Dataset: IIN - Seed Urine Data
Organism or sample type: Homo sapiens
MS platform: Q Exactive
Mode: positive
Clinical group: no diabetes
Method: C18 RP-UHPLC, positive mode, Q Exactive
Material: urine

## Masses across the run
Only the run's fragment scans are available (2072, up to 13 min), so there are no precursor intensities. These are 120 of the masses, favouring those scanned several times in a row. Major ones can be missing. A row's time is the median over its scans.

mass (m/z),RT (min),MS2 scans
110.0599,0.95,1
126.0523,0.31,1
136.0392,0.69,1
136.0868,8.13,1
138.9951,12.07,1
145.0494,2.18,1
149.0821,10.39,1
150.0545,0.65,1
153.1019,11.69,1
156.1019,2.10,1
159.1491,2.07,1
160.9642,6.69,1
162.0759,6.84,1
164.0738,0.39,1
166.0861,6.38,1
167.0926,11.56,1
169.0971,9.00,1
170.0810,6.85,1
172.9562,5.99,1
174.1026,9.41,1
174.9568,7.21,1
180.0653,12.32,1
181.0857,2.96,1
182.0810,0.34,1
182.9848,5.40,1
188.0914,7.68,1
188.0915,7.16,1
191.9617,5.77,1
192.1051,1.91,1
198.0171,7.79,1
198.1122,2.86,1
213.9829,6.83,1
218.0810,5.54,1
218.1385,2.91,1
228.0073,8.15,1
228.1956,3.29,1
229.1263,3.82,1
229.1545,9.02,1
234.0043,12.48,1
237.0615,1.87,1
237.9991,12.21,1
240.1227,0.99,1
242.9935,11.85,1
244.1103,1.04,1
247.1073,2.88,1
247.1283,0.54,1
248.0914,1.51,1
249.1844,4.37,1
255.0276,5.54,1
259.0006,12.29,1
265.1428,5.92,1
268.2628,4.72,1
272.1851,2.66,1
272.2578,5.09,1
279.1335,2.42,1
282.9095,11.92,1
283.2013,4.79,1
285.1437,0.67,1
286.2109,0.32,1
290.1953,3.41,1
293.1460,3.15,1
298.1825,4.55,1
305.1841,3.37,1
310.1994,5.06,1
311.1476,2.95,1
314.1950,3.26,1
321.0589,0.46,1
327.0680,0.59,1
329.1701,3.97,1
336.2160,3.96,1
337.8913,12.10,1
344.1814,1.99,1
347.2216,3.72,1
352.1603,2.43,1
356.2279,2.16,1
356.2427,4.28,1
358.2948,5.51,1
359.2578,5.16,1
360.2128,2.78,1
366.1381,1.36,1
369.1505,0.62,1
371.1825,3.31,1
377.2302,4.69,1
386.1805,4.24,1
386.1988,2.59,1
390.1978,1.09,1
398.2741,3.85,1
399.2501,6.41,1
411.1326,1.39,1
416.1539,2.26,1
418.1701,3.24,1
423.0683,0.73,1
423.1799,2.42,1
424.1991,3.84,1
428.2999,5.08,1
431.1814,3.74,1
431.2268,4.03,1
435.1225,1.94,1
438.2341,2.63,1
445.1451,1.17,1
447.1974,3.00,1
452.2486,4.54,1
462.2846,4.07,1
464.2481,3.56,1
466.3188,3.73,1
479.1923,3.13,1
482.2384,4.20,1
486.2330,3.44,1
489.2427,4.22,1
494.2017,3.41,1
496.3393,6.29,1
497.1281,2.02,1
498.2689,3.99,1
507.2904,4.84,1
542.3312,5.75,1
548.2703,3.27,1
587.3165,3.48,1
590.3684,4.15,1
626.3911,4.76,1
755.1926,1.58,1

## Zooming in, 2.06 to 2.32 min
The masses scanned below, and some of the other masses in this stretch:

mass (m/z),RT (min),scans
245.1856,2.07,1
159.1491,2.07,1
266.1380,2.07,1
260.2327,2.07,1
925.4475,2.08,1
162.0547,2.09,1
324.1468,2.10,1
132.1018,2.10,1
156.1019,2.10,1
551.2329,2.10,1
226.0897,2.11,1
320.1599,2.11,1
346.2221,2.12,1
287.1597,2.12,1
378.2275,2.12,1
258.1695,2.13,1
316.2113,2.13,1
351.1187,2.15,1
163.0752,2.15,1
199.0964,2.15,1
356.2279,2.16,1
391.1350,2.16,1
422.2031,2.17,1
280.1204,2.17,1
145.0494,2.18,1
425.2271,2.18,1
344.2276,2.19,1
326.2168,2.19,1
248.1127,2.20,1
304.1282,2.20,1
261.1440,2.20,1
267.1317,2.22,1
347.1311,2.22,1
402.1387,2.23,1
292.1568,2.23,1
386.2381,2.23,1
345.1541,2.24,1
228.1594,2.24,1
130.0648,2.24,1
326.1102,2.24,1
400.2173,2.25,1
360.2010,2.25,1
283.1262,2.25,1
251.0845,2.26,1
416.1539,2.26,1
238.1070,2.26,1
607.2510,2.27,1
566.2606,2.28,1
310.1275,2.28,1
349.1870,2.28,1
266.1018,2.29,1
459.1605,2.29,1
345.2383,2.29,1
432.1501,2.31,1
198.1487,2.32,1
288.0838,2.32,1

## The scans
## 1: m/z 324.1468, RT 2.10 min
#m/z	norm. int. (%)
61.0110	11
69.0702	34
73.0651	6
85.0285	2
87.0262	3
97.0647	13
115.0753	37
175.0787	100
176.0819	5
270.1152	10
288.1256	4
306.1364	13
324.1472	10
Level 4: C13H25NO6S | [M+H]+.
Assigned peaks: 324.1472: C13H26NO6S+ precursor; 306.1364: C13H24NO5S+ (loss of H2O); 288.1256: C13H22NO4S+ (loss of 2 H2O); 270.1152: C13H20NO3S+ (loss of 3 H2O); 175.0787: C8H15O2S+; 115.0753: C6H11O2+; 97.0647: C6H9O+; 73.0651: C4H9O+; 69.0702: C5H9+; 61.0110: C2H5S+

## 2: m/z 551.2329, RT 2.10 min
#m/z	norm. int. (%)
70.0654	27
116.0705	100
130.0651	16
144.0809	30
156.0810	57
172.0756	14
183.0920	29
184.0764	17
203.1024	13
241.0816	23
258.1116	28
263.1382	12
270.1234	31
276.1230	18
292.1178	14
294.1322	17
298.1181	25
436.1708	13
C25H35N4O10+; most likely C25H34N4O10 as [M+H]+. No structure assigned. Estimated probability 0.93.
Assigned peaks: 436.1708: C20H26N3O8+; 298.1181: C16H16N3O3+; 292.1178: C15H18NO5+; 276.1230: C15H18NO4+; 270.1234: C15H16N3O2+; 263.1382: C14H19N2O3+; 258.1116: C15H16NO3+; 241.0816: C10H13N2O5+; 203.1024: C8H15N2O4+; 184.0764: C12H10NO+; 183.0920: C12H11N2+; 172.0756: C11H10NO+; 156.0810: C11H10N+; 144.0809: C10H10N+; 130.0651: C9H8N+; 116.0705: C5H10NO2+; 70.0654: C4H8N+

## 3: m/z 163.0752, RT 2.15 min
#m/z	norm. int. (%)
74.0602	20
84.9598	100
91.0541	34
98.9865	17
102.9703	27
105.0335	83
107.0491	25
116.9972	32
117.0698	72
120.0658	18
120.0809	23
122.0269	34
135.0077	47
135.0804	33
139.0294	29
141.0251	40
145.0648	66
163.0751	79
Neutral losses: H2O to 145.0648, CO to 135.0804, CH2O2 to 117.0698. Fragments with one fitting formula: 135.0804 C9H11O+, 117.0698 C9H9+, 107.0491 C7H7O+, 91.0541 C7H7+. Formula: undetermined. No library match.

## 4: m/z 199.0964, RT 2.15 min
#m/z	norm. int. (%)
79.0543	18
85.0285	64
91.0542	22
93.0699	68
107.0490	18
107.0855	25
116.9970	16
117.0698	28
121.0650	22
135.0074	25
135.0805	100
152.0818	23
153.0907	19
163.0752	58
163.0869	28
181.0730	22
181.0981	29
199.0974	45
C10H15O4+; most likely C10H14O4 as [M+H]+. No structure assigned. Estimated probability 0.80.
Assigned peaks: 199.0974: C10H15O4+ precursor; 163.0752: C10H11O2+ (loss of 2 H2O); 153.0907: C9H13O2+ (loss of CH2O2); 135.0805: C9H11O+ (loss of CH2O2 + H2O); 121.0650: C8H9O+ (loss of C2H6O3); 117.0698: C9H9+; 107.0855: C8H11+ (loss of C2H4O4); 107.0490: C7H7O+ (loss of C3H8O3); 93.0699: C7H9+; 91.0542: C7H7+; 85.0285: C4H5O2+; 79.0543: C6H7+

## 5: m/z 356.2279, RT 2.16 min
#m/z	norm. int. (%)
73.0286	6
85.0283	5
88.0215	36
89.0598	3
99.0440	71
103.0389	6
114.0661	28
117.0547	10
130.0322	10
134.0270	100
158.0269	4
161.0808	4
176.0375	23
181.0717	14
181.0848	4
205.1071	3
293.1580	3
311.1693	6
Ion formula probably C15H34NO8+. Some main peaks are unassigned, so the spectrum may be mixed.

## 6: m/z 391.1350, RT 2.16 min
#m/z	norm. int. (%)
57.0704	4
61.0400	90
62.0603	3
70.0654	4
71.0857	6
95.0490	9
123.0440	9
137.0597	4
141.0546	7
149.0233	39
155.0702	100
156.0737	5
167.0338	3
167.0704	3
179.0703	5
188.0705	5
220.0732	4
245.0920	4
Fragments with one fitting formula: 155.0702 C8H11O3+, 141.0546 C7H9O3+, 123.0440 C7H7O2+, 95.0490 C6H7O+, 71.0857 C5H11+. Formula candidates: C15H23N2O10+ 0.41. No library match.

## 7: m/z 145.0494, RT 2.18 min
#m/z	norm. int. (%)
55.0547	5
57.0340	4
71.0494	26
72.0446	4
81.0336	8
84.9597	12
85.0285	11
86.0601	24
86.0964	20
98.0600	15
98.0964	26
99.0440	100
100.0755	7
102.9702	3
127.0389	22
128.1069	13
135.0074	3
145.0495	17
Neutral losses: H2O to 127.0389, CH2O2 to 99.0440, C2H4O2 to 85.0285, C2H2O3 to 71.0494. Fragments with one fitting formula: 127.0389 C6H7O3+, 99.0440 C5H7O2+, 85.0285 C4H5O2+, 81.0336 C5H5O+, 71.0494 C4H7O+. Formula: undetermined. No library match.

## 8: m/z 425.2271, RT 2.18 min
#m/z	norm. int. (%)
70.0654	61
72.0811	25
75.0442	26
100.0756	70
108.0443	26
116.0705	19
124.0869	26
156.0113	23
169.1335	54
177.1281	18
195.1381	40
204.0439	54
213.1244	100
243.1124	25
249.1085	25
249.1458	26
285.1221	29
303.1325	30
Fragments with one fitting formula: 169.1335 C9H17N2O+, 124.0869 C6H10N3+, 116.0705 C5H10NO2+, 108.0443 C6H6NO+, 100.0756 C5H10NO+, 75.0442 C3H7O2+, 72.0811 C4H10N+, 70.0654 C4H8N+. Formula: undetermined. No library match.

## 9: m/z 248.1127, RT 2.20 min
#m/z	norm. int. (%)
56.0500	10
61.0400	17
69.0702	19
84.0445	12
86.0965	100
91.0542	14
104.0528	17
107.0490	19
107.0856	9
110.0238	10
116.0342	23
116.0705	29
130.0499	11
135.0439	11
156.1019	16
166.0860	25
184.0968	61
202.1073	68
C10H18NO6+; most likely C10H17NO6 as [M+H]+. No structure assigned. Estimated probability 0.99.
Assigned peaks: 202.1073: C9H16NO4+ (loss of CH2O2); 184.0968: C9H14NO3+ (loss of CH2O2 + H2O); 166.0860: C9H12NO2+; 156.1019: C8H14NO2+ (loss of C2H4O4); 135.0439: C8H7O2+; 130.0499: C5H8NO3+; 116.0705: C5H10NO2+; 116.0342: C4H6NO3+; 110.0238: C5H4NO2+; 107.0856: C8H11+; 107.0490: C7H7O+; 91.0542: C7H7+; 86.0965: C5H12N+; 84.0445: C4H6NO+; 69.0702: C5H9+; 56.0500: C3H6N+

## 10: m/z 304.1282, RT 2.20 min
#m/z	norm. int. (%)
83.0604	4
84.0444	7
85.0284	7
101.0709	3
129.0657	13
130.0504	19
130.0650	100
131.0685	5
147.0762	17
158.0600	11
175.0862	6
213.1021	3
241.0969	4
Likely indol-3-ylacetylglutamine, NC(=O)CCC(NC(=O)Cc1c[nH]c2ccccc12)C(=O)O (C15H17N3O4, [M+H]+). Estimated probability 0.72.
Chance of each structure for C15H17N3O4 [M+H]+: 72% indol-3-ylacetylglutamine, NC(=O)CCC(NC(=O)Cc1c[nH]c2ccccc12)C(=O)O; 28% something else
Assigned peaks: 241.0969: C14H13N2O2+ (loss of CH5NO2); 175.0862: C10H11N2O+; 158.0600: C10H8NO+; 147.0762: C5H11N2O3+; 130.0650: C9H8N+ indolylmethyl (quinolinium); 130.0504: C5H8NO3+; 129.0657: C5H9N2O2+; 85.0284: C4H5O2+; 84.0444: C4H6NO+

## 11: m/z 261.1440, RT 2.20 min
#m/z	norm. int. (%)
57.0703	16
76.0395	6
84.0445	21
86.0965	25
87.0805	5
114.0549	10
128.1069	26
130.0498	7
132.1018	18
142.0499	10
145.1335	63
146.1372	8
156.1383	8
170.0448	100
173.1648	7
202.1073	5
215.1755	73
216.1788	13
Ion formula probably C11H21N2O5+. Some main peaks are unassigned, so the spectrum may be mixed.

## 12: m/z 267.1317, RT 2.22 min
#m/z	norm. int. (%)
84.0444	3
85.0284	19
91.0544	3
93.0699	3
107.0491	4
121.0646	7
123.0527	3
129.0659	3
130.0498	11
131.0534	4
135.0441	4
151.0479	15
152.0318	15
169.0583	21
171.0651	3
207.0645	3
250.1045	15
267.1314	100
Likely hexanoylglutamine, CCCCCC(=O)NC(CCC(N)=O)C(=O)O or a close isomer (C11H20N2O4, [M+Na]+). Estimated probability 0.85.
Chance of each structure for C11H20N2O4 [M+Na]+: 35% hexanoylglutamine, CCCCCC(=O)NC(CCC(N)=O)C(=O)O; 7% isocaproylglutamine, CC(C)CCC(=O)NC(CCC(N)=O)C(=O)O; 58% something else
Assigned peaks: 267.1314: C11H20N2NaO4+ precursor; 250.1045: C11H17NNaO4+ (loss of NH3); 169.0583: C5H10N2NaO3+ (loss of C6H10O); 152.0318: C5H7NNaO3+; 151.0479: C5H8N2NaO2+; 135.0441: C8H7O2+; 130.0498: C5H8NO3+; 129.0659: C5H9N2O2+; 123.0527: C4H8N2NaO+; 121.0646: C8H9O+; 107.0491: C7H7O+; 93.0699: C7H9+; 91.0544: C7H7+; 85.0284: C4H5O2+; 84.0444: C4H6NO+

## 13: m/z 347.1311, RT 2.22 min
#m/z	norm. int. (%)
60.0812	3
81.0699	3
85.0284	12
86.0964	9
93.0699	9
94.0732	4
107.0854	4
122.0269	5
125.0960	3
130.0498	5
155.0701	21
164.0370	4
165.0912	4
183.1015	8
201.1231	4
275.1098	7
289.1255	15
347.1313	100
Fragments with one fitting formula: 155.0701 C8H11O3+, 130.0498 C5H8NO3+, 125.0960 C8H13O+, 107.0854 C8H11+, 93.0699 C7H9+, 86.0964 C5H12N+, 85.0284 C4H5O2+, 81.0699 C6H9+, 60.0812 C3H10N+. Formula: undetermined. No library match.

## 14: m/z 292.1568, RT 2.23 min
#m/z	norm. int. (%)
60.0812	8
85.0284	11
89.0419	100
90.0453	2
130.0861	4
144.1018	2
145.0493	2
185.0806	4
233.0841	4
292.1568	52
Ion formula probably C13H26NO4S+. Estimated probability 0.78.
Assigned peaks: 292.1568: C13H26NO4S+ precursor; 233.0841: C10H17O4S+ (loss of C3H9N); 185.0806: C9H13O4+; 130.0861: C6H12NO2+; 89.0419: C4H9S+; 85.0284: C4H5O2+; 60.0812: C3H10N+

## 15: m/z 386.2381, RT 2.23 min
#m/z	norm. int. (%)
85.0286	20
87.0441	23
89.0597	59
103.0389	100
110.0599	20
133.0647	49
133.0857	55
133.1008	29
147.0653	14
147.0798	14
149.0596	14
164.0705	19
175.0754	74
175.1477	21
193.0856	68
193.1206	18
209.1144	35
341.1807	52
C16H36NO9+; most likely C16H32O9 as [M+NH4]+. No structure assigned. This scan alone may not settle the call. Estimated probability 0.85.
Chance of each structure for C16H32O9 [M+NH4]+: 11% CCOC(=O)COCCOCCOCCOCCOCCOCCO; 89% something else
Assigned peaks: 341.1807: C14H29O9+ (loss of C2H7N); 193.0856: C11H13O3+; 175.1477: C13H19+; 175.0754: C11H11O2+; 164.0705: C9H10NO2+; 149.0596: C9H9O2+; 147.0798: C10H11O+; 147.0653: C6H11O4+; 133.1008: C10H13+; 133.0857: C6H13O3+; 133.0647: C9H9O+; 103.0389: C4H7O3+; 89.0597: C4H9O2+; 87.0441: C4H7O2+; 85.0286: C4H5O2+

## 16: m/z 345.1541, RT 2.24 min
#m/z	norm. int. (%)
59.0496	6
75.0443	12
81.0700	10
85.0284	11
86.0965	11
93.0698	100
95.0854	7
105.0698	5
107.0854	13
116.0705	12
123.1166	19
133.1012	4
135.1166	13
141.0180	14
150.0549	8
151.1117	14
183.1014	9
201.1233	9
Fragments with one fitting formula: 151.1117 C10H15O+, 135.1166 C10H15+, 123.1166 C9H15+, 116.0705 C5H10NO2+, 107.0854 C8H11+, 95.0854 C7H11+, 93.0698 C7H9+, 86.0965 C5H12N+, 85.0284 C4H5O2+, 81.0700 C6H9+, 75.0443 C3H7O2+, 59.0496 C3H7O+. Formula: undetermined. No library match.

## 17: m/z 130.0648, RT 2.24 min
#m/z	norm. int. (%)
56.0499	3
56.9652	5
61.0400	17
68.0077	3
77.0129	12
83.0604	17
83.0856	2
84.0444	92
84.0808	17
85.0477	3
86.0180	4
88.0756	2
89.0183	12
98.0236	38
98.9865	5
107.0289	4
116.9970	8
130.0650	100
Formula: undetermined. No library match.

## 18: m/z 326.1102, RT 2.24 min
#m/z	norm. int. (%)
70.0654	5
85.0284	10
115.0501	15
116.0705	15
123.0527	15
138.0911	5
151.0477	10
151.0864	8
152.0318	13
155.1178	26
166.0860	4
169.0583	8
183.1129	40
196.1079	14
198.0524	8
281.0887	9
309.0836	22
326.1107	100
Comes out with scan 10, and together they fit one molecule, C15H17N3O4, as [M+H]+ there and [M+Na]+ here. So this ion is probably C15H17N3NaO4+.
Chance of each structure for C15H17N3O4 [M+Na]+: 35% indol-3-ylacetylglutamine, NC(=O)CCC(NC(=O)Cc1c[nH]c2ccccc12)C(=O)O; 65% something else
Assigned peaks: 326.1107: C15H17N3NaO4+ precursor; 309.0836: C15H14N2NaO4+ (loss of NH3); 281.0887: C14H14N2NaO3+ (loss of CH3NO); 198.0524: C10H9NNaO2+; 196.1079: C9H14N3O2+; 183.1129: C9H15N2O2+; 169.0583: C5H10N2NaO3+; 166.0860: C9H12NO2+; 152.0318: C5H7NNaO3+; 151.0864: C8H11N2O+; 151.0477: C5H8N2NaO2+; 138.0911: C8H12NO+; 123.0527: C4H8N2NaO+; 116.0705: C5H10NO2+; 115.0501: C4H7N2O2+; 85.0284: C4H5O2+; 70.0654: C4H8N+

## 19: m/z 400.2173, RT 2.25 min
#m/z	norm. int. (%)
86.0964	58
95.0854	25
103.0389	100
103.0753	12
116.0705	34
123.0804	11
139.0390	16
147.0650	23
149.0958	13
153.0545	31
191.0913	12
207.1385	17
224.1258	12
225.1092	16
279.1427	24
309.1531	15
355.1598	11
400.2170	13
Probably not a sample metabolite as such: magnesium adduct ion, MgC18H34NO7+. Estimated probability 0.54.

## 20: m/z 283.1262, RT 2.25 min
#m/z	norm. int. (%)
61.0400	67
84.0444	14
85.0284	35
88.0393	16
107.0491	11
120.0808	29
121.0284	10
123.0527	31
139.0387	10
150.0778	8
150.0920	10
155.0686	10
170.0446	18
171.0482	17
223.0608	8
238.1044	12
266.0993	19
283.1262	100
Ion formula probably C11H20N2NaO5+. Estimated probability 0.61. Likely class: Carboxylic acids and derivatives.
Assigned peaks: 283.1262: C11H20N2NaO5+ precursor; 266.0993: C11H17NNaO5+ (loss of NH3); 238.1044: C10H17NNaO4+ (loss of CH3NO); 170.0446: C7H8NO4+; 155.0686: C6H12NaO3+; 150.0920: C9H12NO+; 150.0778: C8H10N2O+•; 139.0387: C7H7O3+; 123.0527: C4H8N2NaO+; 121.0284: C7H5O2+; 120.0808: C8H10N+; 107.0491: C7H7O+; 88.0393: C3H6NO2+; 85.0284: C4H5O2+; 84.0444: C4H6NO+

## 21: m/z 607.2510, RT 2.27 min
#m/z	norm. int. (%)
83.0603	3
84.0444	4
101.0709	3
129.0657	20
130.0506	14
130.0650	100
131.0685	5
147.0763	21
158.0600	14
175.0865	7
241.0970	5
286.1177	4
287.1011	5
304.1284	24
Appears at about the same time as scan 10, and the two masses fit one molecule, C15H17N3O4, as [M+H]+ there and [2M+H]+ here. That would make the ion C30H35N6O8+.
Assigned peaks: 304.1284: C15H18N3O4+; 241.0970: C14H13N2O2+; 175.0865: C10H11N2O+; 158.0600: C10H8NO+; 147.0763: C5H11N2O3+; 130.0650: C9H8N+; 130.0506: C5H8NO3+; 129.0657: C5H9N2O2+

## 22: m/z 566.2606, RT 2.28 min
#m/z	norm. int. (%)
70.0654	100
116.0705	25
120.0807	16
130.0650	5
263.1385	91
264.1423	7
Ion formula probably C29H36N5O7+. Estimated probability 0.77.
Assigned peaks: 263.1385: C14H19N2O3+; 130.0650: C9H8N+; 120.0807: C8H10N+; 116.0705: C5H10NO2+; 70.0654: C4H8N+

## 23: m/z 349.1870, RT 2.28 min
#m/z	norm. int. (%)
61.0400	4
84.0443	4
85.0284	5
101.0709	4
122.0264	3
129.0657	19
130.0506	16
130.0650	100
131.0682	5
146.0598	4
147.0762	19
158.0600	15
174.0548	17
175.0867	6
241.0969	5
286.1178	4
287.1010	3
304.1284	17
Neutral losses: C2H7N to 304.1284. Fragments with one fitting formula: 147.0762 C5H11N2O3+, 130.0650 C9H8N+, 130.0506 C5H8NO3+, 129.0657 C5H9N2O2+, 85.0284 C4H5O2+. Formula candidates: C17H25N4O4+ 0.34. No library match.

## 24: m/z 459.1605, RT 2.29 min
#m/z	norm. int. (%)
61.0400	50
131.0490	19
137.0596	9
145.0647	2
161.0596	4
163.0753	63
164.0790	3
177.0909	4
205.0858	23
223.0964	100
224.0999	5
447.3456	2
Formula candidates: C19H27N2O11+ 0.63. The first would be C19H26N2O11 as [M+H]+. If C19H27N2O11+: assigned product ions: 223.0964 C12H15O4+, 205.0858 C12H13O3+, 163.0753 C10H11O2+, 137.0596 C8H9O2+, 131.0490 C9H7O+. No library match.

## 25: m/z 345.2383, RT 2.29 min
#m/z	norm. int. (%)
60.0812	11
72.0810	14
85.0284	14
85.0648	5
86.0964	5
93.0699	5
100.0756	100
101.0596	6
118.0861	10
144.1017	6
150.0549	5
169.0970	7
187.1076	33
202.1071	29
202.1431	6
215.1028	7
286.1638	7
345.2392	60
Formula candidates: C17H33N2O5+ 0.67. The first would be C17H32N2O5 as [M+H]+. If C17H33N2O5+: fragments: 286.1638 C14H24NO5+, 215.1028 C9H15N2O4+, 202.1431 C10H20NO3+, 202.1071 C9H16NO4+, 187.1076 C8H15N2O3+, 169.0970 C8H13N2O2+, 150.0549 C8H8NO2+, 144.1017 C7H14NO2+, 118.0861 C5H12NO2+, 101.0596 C5H9O2+, 100.0756 C5H10NO+, 93.0699 C7H9+, 86.0964 C5H12N+, 85.0648 C5H9O+, 85.0284 C4H5O2+, 72.0810 C4H10N+, 60.0812 C3H10N+. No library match.

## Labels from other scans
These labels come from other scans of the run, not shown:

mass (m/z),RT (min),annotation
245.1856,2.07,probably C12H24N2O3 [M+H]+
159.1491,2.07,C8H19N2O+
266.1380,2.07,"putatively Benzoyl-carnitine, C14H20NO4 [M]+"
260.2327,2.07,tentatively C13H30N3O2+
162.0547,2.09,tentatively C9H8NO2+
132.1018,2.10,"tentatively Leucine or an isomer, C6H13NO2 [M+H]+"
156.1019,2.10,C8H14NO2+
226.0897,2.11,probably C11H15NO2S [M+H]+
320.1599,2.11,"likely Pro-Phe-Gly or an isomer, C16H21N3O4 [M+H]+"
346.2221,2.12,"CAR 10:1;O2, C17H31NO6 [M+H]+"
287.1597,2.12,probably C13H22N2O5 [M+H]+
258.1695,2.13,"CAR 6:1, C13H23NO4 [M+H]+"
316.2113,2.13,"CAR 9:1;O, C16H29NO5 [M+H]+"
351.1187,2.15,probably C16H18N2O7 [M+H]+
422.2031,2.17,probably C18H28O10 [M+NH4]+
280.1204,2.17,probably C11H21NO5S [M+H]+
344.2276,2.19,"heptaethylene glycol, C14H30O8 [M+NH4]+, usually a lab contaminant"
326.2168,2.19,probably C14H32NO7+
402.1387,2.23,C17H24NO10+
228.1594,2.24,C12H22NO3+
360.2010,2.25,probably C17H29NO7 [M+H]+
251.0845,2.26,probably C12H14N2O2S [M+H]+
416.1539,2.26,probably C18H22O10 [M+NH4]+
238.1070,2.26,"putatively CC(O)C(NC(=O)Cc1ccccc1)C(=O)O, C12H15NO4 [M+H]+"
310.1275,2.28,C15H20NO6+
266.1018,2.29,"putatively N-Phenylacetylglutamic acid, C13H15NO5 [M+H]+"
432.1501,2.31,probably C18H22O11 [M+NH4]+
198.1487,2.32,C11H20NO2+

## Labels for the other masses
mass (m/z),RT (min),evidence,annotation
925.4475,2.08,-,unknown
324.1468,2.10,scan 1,probably C13H25NO6S [M+H]+
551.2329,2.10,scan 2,probably C25H34N4O10 [M+H]+
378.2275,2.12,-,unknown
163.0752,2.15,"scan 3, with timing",probably [M+H-2H2O]+ of the molecule that gives 199.0964 (C10H14O4)
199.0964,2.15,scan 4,probably C10H14O4 [M+H]+
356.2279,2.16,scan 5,tentatively C15H34NO8+ (the spectrum may be mixed)
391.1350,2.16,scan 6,unknown
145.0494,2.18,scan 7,unknown
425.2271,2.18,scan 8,unknown
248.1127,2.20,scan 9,probably C10H17NO6 [M+H]+
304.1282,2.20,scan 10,"likely indol-3-ylacetylglutamine, C15H17N3O4 [M+H]+"
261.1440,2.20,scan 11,tentatively C11H21N2O5+ (the spectrum may be mixed)
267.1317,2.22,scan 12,"likely hexanoylglutamine or an isomer, C11H20N2O4 [M+Na]+"
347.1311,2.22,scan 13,unknown
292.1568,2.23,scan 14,tentatively C13H26NO4S+
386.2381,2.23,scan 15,probably C16H32O9 [M+NH4]+
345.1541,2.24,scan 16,unknown
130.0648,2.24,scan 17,unknown
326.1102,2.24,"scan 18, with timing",probably [M+Na]+ of the molecule that gives 304.1282 (likely indol-3-ylacetylglutamine)
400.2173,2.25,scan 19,probably a magnesium adduct ion
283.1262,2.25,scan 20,tentatively C11H20N2NaO5+
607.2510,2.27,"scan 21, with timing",probably [2M+H]+ of the molecule that gives 304.1282 (likely indol-3-ylacetylglutamine)
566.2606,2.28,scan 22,tentatively C29H36N5O7+
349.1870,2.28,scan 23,unknown
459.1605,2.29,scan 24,unknown
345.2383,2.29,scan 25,unknown
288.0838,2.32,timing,probably [M+Na]+ of the molecule that gives 266.1018 (putatively N-Phenylacetylglutamic acid)

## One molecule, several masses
- At 2.15 min, 2 masses probably come from one molecule, C10H14O4: 199.0964 [M+H]+ and 163.0752 [M+H-2H2O]+.
- At 2.20 min, 3 masses probably come from one molecule, likely indol-3-ylacetylglutamine (C15H17N3O4): 304.1282 [M+H]+, 326.1102 [M+Na]+ and 607.2510 [2M+H]+.
- At 2.29 min, 2 masses probably come from one molecule, putatively N-Phenylacetylglutamic acid (C13H15NO5): 266.1018 [M+H]+ and 288.0838 [M+Na]+.